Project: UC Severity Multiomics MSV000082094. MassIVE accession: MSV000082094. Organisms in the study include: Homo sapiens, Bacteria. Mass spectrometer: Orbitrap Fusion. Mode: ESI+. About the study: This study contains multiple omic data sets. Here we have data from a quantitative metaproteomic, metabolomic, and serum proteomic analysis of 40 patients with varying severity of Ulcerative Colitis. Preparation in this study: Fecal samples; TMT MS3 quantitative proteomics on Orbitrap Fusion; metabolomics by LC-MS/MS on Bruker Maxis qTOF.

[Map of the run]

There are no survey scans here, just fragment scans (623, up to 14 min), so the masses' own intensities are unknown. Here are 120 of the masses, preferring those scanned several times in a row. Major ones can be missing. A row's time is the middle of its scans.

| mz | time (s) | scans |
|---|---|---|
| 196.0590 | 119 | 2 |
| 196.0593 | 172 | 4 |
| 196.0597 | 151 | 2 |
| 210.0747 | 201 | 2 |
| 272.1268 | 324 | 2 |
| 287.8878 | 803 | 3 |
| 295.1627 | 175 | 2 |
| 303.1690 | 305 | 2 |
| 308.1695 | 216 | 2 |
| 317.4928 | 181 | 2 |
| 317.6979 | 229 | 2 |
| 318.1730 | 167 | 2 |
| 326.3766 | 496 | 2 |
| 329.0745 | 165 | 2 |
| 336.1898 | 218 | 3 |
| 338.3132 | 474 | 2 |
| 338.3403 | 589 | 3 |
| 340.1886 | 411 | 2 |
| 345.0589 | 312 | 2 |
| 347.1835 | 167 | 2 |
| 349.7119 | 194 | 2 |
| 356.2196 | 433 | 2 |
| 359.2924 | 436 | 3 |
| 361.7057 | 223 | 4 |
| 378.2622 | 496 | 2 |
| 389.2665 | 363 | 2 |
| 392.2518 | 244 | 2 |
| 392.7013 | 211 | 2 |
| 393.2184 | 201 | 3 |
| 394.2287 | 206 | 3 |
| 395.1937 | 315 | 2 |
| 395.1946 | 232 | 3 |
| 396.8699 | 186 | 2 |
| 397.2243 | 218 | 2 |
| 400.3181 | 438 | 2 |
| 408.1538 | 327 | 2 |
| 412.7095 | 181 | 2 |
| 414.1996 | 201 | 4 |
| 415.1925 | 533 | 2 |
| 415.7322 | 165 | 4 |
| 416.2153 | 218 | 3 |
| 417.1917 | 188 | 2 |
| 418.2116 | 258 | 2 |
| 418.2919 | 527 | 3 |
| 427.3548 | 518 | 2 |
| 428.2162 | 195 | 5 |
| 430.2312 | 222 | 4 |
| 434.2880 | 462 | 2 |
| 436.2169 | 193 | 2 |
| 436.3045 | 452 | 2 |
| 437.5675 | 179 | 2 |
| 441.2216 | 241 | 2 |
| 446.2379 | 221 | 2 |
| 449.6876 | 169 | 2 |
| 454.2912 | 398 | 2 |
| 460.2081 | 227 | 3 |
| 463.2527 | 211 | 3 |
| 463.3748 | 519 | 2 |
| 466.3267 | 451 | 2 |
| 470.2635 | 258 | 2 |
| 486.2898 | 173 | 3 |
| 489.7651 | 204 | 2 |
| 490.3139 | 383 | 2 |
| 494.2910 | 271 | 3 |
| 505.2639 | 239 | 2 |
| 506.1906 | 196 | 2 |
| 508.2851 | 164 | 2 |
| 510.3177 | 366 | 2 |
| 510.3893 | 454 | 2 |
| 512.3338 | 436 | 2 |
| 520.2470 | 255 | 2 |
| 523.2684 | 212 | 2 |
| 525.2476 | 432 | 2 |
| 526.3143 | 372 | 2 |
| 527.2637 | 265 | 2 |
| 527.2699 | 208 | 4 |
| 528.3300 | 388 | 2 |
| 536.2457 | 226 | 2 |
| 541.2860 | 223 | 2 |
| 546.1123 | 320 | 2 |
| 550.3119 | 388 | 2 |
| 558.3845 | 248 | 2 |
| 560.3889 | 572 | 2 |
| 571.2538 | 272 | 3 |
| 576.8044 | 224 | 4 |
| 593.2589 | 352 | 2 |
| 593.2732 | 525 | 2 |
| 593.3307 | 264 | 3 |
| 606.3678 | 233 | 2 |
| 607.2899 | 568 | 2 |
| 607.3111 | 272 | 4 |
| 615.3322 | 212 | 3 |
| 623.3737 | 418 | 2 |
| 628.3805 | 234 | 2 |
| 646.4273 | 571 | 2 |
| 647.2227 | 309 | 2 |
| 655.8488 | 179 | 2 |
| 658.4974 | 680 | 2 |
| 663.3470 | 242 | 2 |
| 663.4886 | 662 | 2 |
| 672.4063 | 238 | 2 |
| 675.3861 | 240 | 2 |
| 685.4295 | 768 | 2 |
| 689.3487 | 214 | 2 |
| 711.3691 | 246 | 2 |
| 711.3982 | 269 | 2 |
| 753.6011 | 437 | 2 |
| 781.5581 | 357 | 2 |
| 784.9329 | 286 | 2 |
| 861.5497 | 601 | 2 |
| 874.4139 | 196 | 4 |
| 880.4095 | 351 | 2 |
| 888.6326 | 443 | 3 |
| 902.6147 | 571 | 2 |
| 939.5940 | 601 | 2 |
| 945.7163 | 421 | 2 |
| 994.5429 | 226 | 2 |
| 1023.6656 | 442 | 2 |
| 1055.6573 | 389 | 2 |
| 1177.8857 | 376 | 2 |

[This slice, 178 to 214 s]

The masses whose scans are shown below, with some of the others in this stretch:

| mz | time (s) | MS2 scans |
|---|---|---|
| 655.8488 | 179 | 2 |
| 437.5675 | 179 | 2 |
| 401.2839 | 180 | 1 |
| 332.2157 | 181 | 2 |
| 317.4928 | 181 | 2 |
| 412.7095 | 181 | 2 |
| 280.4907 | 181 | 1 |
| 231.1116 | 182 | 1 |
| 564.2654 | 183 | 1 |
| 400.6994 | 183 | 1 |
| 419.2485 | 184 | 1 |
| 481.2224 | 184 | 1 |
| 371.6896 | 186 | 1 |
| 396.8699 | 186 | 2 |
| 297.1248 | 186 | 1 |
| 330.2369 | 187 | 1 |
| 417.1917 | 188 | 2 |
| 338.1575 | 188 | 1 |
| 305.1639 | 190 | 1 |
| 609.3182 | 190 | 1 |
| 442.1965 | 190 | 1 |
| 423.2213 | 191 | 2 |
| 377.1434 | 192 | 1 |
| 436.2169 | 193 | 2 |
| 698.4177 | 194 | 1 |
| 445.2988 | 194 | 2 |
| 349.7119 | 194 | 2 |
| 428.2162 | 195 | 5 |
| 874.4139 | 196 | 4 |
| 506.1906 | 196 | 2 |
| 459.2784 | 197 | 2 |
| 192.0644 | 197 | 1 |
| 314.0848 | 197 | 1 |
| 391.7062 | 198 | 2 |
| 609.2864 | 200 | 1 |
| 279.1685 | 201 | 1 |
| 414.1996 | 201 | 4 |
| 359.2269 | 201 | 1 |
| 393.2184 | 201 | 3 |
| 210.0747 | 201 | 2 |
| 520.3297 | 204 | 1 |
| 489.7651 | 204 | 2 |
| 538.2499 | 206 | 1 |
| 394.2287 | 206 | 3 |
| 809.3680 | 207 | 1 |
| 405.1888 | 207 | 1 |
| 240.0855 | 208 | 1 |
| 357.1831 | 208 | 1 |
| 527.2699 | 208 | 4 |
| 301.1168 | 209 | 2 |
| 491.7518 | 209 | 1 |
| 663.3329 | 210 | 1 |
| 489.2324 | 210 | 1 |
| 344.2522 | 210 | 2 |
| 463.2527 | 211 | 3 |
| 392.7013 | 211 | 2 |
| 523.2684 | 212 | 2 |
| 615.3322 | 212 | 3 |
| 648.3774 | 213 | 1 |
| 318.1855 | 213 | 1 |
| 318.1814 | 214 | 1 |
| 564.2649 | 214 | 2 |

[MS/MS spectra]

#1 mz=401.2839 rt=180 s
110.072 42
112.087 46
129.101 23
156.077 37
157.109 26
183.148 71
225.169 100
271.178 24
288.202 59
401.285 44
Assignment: Ion formula probably C18H37N6O4+.
Peak formulas, by exact mass: 112.087 C5H10N3+ | 156.077 C6H10N3O2+ | 183.148 C10H19N2O+ | 288.202 C12H26N5O3+ | 401.285 precursor

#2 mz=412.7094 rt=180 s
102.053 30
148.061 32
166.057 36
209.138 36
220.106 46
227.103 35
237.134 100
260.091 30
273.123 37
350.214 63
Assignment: Formula: undetermined. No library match.

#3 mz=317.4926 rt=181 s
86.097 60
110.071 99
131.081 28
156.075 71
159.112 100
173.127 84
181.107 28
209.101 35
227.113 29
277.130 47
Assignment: By mass alone: 110.071 C5H8N3+. Formula: undetermined. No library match.

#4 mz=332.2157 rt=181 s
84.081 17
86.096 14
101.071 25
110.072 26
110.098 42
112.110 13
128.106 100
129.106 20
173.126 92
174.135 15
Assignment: By mass alone: 86.096 C5H12N+, 84.081 C5H10N+. Formula: undetermined. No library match.

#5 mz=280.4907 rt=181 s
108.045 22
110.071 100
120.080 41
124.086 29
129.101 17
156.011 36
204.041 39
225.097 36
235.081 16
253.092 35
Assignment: Formula: undetermined. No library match.

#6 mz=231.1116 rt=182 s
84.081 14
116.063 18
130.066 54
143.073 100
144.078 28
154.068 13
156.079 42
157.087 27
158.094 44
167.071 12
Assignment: Ion formula C13H15N2O2+; adduct and structure open. This scan alone may not settle the call. Much of the strong signal is not assigned to this ion.

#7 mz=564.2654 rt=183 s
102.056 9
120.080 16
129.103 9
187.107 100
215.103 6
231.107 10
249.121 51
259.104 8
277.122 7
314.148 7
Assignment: Ion C26H38N5O9+, likely [M+H]+ of C26H37N5O9; structure open.
Candidates for C26H37N5O9 [M+H]+, with the chance of each: CC(NC(=O)C1CCCN1C(=O)C(NC(=O)C(Cc1ccccc1)NC(=O)C(N)CCC(=O)O)C(C)O)C(=O)O (in silico) (0.20) | other (0.80)
Peak formulas, by exact mass: 120.080 C8H10N+ | 129.103 C6H13N2O+ | 187.107 C8H15N2O3+ | 215.103 C9H15N2O4+ | 259.104 C9H15N4O5+ | 277.122 C19H17O2+ | 314.148 C17H20N3O3+

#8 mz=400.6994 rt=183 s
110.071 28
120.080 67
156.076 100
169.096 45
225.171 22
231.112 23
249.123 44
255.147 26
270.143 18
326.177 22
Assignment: By mass alone: 156.076 C6H10N3O2+, 120.080 C8H10N+, 110.071 C5H8N3+. Formula: undetermined. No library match.

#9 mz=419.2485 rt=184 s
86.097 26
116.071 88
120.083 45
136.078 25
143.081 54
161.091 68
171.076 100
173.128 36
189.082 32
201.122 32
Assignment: By mass alone: 173.128 C8H17N2O2+, 171.076 C7H11N2O3+, 161.091 C6H13N2O3+, 143.081 C6H11N2O2+. Formula: undetermined. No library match.

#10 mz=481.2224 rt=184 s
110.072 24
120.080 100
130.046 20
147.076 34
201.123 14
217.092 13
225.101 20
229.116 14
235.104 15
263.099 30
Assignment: By mass alone: 147.076 C5H11N2O3+, 120.080 C8H10N+. Formula: undetermined. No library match.

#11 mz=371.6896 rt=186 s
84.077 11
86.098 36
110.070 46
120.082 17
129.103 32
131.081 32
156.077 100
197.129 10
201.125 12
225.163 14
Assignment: By mass alone: 131.081 C5H11N2O2+, 110.070 C5H8N3+. Formula: undetermined. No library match.

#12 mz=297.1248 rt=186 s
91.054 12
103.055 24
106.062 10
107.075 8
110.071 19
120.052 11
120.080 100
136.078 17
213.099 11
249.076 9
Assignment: Ion formula probably C14H21N2O3S+.
Peak formulas, by exact mass: 91.054 C7H7+ | 103.055 C8H7+ | 120.080 C8H10N+ | 136.078 C5H14NOS+

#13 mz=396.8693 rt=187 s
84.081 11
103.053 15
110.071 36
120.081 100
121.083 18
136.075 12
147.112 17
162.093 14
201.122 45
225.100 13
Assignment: By mass alone: 147.112 C6H15N2O2+, 110.071 C5H8N3+, 103.053 C8H7+. Formula: undetermined. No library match.

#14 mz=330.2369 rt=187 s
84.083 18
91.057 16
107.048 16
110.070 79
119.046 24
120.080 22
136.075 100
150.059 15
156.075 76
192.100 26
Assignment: By mass alone: 120.080 C8H10N+, 110.070 C5H8N3+. Formula: undetermined. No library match.

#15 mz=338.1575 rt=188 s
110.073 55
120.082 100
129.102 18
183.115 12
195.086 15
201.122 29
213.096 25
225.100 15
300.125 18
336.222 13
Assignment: By mass alone: 129.102 C6H13N2O+. Formula: undetermined. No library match.

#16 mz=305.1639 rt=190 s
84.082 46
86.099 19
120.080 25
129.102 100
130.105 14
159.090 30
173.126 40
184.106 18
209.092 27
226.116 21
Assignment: By mass alone: 129.102 C6H13N2O+, 120.080 C8H10N+. Formula: undetermined. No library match.

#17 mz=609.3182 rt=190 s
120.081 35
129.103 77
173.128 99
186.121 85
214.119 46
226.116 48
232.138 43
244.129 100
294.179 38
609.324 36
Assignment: Ion C28H45N6O9+, likely [M+H]+ of C28H44N6O9; structure open. This scan alone may not settle the call.
Peak formulas, by exact mass: 120.081 C8H10N+ | 173.128 C8H17N2O2+ | 244.129 C10H18N3O4+ | 609.324 precursor

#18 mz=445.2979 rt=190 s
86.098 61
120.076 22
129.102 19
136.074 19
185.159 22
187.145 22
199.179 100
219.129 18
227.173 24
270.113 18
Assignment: Ion formula probably C21H41N4O6+. This scan alone may not settle the call.

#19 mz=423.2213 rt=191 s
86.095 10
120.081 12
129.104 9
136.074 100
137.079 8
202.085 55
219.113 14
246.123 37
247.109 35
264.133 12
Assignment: [M+H]+ of C20H30N4O6; a weak lead is Gln-Tyr-Leu, CC(C)CC(NC(=O)C(Cc1ccc(O)cc1)NC(=O)C(N)CCC(N)=O)C(=O)O or something close to it. Likely class: Polypeptides.
Peak formulas, by exact mass: 86.095 C5H12N+ | 120.081 C8H10N+ | 136.074 C8H10NO+ | 202.085 C12H12NO2+ | 246.123 C13H16N3O2+ | 264.133 C13H18N3O3+

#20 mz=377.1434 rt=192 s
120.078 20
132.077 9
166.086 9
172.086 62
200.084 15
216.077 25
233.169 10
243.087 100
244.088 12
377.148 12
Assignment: Tentatively Riboflavin, Cc1cc2nc3c(=O)[nH]c(=O)nc-3n(CC(O)C(O)C(O)CO)c2cc1C (C17H20N4O6, [M+H]+).
Candidates for C17H20N4O6 [M+H]+, with the chance of each: Riboflavin, Cc1cc2nc3c(=O)[nH]c(=O)nc-3n(CC(O)C(O)C(O)CO)c2cc1C (0.58) | Cc1ccc2c(nc3c(=O)[nH]c(=O)nc-3n2CC(O)C(O)C(O)CO)c1C (0.07) | other (0.35)
Peak formulas, by exact mass: 166.086 C9H12NO2+ | 172.086 C10H10N3+ | 216.077 C11H10N3O2+ | 243.087 C12H11N4O2+ | 377.148 precursor

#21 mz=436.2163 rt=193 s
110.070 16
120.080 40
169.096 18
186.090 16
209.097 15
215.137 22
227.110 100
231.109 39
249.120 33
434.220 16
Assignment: Ion formula probably C20H30N5O6+.
Peak formulas, by exact mass: 120.080 C8H10N+ | 169.096 C8H13N2O2+ | 231.109 C8H15N4O4+

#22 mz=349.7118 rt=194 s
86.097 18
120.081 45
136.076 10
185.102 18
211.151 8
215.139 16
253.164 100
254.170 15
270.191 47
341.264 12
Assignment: By mass alone: 136.076 C8H10NO+, 120.081 C8H10N+. Formula: undetermined. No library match.

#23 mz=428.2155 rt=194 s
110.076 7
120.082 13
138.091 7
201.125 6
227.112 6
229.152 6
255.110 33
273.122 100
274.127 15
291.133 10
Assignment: Ion formula C23H30N3O5+; adduct and structure open.
Peak formulas, by exact mass: 138.091 C8H12NO+ | 255.110 C12H17NO5+• | 273.122 C15H17N2O3+ | 291.133 C15H19N2O4+

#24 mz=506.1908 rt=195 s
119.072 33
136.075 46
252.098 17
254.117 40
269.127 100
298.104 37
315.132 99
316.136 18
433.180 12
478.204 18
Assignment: Ion C27H28N3O7+, likely [M+H]+ of C27H27N3O7; structure open.
Candidates for C27H27N3O7 [M+H]+, with the chance of each: NC1Cc2ccc(O)c(c2)Oc2ccc(cc2)CC(C(=O)O)NC(=O)C(Cc2ccc(O)cc2)NC1=O (in silico) (0.14) | NC1Cc2ccc(cc2)Oc2cc(ccc2O)CC(C(=O)O)N=C(O)C(Cc2ccc(O)cc2)N=C1O (in silico) (0.03) | other (0.83)
Peak formulas, by exact mass: 119.072 C8H9N+• | 136.075 C8H10NO+ | 254.117 C16H16NO2+ | 269.127 C16H17N2O2+ | 315.132 C17H19N2O4+

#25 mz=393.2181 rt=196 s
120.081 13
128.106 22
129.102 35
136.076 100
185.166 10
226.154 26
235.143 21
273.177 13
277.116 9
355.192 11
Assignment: By mass alone: 136.076 C8H10NO+, 129.102 C6H13N2O+, 128.106 C7H14NO+, 120.081 C8H10N+. Formula: undetermined. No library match.

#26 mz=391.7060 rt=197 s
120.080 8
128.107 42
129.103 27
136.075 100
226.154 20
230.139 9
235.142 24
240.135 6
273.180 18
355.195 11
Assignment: By mass alone: 128.107 C7H14NO+, 120.080 C8H10N+. Formula: undetermined. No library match.

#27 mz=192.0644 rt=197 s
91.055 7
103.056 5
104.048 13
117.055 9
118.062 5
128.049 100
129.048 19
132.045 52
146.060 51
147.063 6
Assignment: Ion formula probably C10H10NO3+. Another ion of the same compound would help confirm this.
Peak formulas, by exact mass: 104.048 C7H6N+ (C3H4O3 lost) | 128.049 C9H6N+ (CH2O2 + H2O lost) | 146.060 C9H8NO+ (CH2O2 lost)

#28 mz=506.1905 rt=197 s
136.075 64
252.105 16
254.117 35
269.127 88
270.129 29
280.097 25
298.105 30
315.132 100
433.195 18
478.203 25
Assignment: Ion C27H28N3O7+, likely [M+H]+ of C27H27N3O7; structure open. Likely class: Carboxylic acids and derivatives.
Candidates for C27H27N3O7 [M+H]+, with the chance of each: NC1Cc2ccc(O)c(c2)Oc2ccc(cc2)CC(C(=O)O)NC(=O)C(Cc2ccc(O)cc2)NC1=O (in silico) (0.14) | NC1Cc2ccc(cc2)Oc2cc(ccc2O)CC(C(=O)O)N=C(O)C(Cc2ccc(O)cc2)N=C1O (in silico) (0.03) | other (0.83)
Peak formulas, by exact mass: 136.075 C8H10NO+ | 254.117 C16H16NO2+ | 269.127 C16H17N2O2+ | 280.097 C17H14NO3+ | 298.105 C14H18O7+• | 315.132 C17H19N2O4+

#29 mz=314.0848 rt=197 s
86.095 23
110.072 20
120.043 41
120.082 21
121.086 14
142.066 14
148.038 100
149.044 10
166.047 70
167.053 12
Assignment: Ion formula probably C13H16NO8+. This scan alone may not settle the call.
Peak formulas, by exact mass: 86.095 C5H12N+ | 120.043 C7H6NO+ | 148.038 C8H6NO2+

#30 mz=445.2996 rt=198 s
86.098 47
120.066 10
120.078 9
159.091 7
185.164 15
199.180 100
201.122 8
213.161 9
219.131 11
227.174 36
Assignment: Ion C21H41N4O6+, likely [M+H]+ of C21H40N4O6; structure open.
Peak formulas, by exact mass: 120.066 C4H10NO3+ | 159.091 C10H11N2+ | 185.164 C10H21N2O+ | 199.180 C11H23N2O+ | 201.122 C9H17N2O3+ | 227.174 C12H23N2O2+

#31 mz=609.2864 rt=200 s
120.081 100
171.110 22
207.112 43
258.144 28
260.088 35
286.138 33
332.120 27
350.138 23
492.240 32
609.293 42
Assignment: By mass alone: 120.081 C8H10N+. Formula: undetermined. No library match.

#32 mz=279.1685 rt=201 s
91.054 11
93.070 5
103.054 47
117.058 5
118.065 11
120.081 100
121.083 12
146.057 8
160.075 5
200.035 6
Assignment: [M+H]+ of C15H22N2O3; a weak lead is 2-[[(2S)-2-amino-3-phenylpropanoyl]amino]hexanoic acid, CCCCC(NC(=O)C(N)Cc1ccccc1)C(=O)O or something close to it.
Peak formulas, by exact mass: 91.054 C7H7+ | 93.070 C7H9+ | 103.054 C8H7+ | 118.065 C8H8N+ | 120.081 C8H10N+ | 160.075 C10H10NO+

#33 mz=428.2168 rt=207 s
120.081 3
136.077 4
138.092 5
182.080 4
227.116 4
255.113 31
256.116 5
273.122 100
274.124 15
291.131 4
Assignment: Ion formula C23H30N3O5+; adduct and structure open.
Peak formulas, by exact mass: 182.080 C9H12NO3+ | 255.113 C15H15N2O2+ | 273.122 C15H17N2O3+

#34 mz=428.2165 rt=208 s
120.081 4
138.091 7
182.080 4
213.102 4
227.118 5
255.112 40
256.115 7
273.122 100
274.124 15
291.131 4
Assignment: Ion formula C23H30N3O5+; adduct and structure open.
Peak formulas, by exact mass: 120.081 C8H10N+ | 138.091 C8H12NO+ | 182.080 C9H12NO3+ | 227.118 C14H15N2O+ | 255.112 C15H15N2O2+ | 273.122 C15H17N2O3+

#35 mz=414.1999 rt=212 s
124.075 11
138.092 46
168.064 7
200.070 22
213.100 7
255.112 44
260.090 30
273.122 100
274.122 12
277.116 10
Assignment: Ion formula probably C22H28N3O5+. This scan alone may not settle the call.
Peak formulas, by exact mass: 124.075 C7H10NO+ | 138.092 C8H12NO+ | 168.064 C8H10NO3+ | 200.070 C12H10NO2+ | 255.112 C15H15N2O2+ | 260.090 C14H14NO4+ | 273.122 C15H17N2O3+ | 274.122 C19H16NO+ | 277.116 C14H17N2O4+

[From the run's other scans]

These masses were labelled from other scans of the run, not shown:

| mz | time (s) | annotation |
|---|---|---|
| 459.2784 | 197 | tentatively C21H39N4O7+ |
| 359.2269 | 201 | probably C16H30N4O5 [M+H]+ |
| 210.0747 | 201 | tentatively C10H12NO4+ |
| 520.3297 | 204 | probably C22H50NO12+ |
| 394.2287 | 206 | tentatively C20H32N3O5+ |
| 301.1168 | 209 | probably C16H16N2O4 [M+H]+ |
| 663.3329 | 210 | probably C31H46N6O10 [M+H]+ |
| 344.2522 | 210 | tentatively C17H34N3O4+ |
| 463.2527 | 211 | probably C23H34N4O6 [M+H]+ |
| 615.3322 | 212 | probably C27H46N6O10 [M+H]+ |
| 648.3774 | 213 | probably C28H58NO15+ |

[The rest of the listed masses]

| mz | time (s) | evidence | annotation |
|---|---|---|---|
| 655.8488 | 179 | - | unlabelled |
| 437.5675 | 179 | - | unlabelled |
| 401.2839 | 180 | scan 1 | tentatively C18H37N6O4+ |
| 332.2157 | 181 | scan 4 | unlabelled |
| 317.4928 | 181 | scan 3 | unlabelled |
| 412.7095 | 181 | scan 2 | unlabelled |
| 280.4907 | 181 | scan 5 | unlabelled |
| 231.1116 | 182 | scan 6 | probably C13H15N2O2+ (the spectrum may be mixed) |
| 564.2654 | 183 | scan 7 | probably C26H37N5O9 [M+H]+ |
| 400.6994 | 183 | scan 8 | unlabelled |
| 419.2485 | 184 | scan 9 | unlabelled |
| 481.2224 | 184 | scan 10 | unlabelled |
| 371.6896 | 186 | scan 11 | unlabelled |
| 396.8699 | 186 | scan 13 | unlabelled |
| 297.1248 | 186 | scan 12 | tentatively C14H21N2O3S+ |
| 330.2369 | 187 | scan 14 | unlabelled |
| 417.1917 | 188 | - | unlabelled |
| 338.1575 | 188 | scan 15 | unlabelled |
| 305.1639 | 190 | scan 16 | unlabelled |
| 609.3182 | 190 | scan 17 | probably C28H44N6O9 [M+H]+ |
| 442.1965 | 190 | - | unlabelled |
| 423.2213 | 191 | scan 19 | tentatively Gln-Tyr-Leu or an isomer, C20H30N4O6 [M+H]+ |
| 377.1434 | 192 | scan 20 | tentatively Riboflavin, C17H20N4O6 [M+H]+ |
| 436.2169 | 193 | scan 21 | tentatively C20H30N5O6+ |
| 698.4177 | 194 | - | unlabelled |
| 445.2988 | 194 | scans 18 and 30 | probably C21H40N4O6 [M+H]+ |
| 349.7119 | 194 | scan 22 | unlabelled |
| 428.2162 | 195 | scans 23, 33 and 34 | C23H30N3O5+ |
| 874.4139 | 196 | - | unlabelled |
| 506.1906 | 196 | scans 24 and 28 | probably C27H27N3O7 [M+H]+ |
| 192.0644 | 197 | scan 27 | tentatively C10H10NO3+ |
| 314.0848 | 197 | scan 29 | tentatively C13H16NO8+ |
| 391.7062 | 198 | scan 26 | unlabelled |
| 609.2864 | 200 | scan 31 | unlabelled |
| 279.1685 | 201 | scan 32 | tentatively 2-[[(2S)-2-amino-3-phenylpropanoyl]amino]hexanoic acid or an isomer, C15H22N2O3 [M+H]+ |
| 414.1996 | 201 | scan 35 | tentatively C22H28N3O5+ |
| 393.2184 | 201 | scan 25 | unlabelled |
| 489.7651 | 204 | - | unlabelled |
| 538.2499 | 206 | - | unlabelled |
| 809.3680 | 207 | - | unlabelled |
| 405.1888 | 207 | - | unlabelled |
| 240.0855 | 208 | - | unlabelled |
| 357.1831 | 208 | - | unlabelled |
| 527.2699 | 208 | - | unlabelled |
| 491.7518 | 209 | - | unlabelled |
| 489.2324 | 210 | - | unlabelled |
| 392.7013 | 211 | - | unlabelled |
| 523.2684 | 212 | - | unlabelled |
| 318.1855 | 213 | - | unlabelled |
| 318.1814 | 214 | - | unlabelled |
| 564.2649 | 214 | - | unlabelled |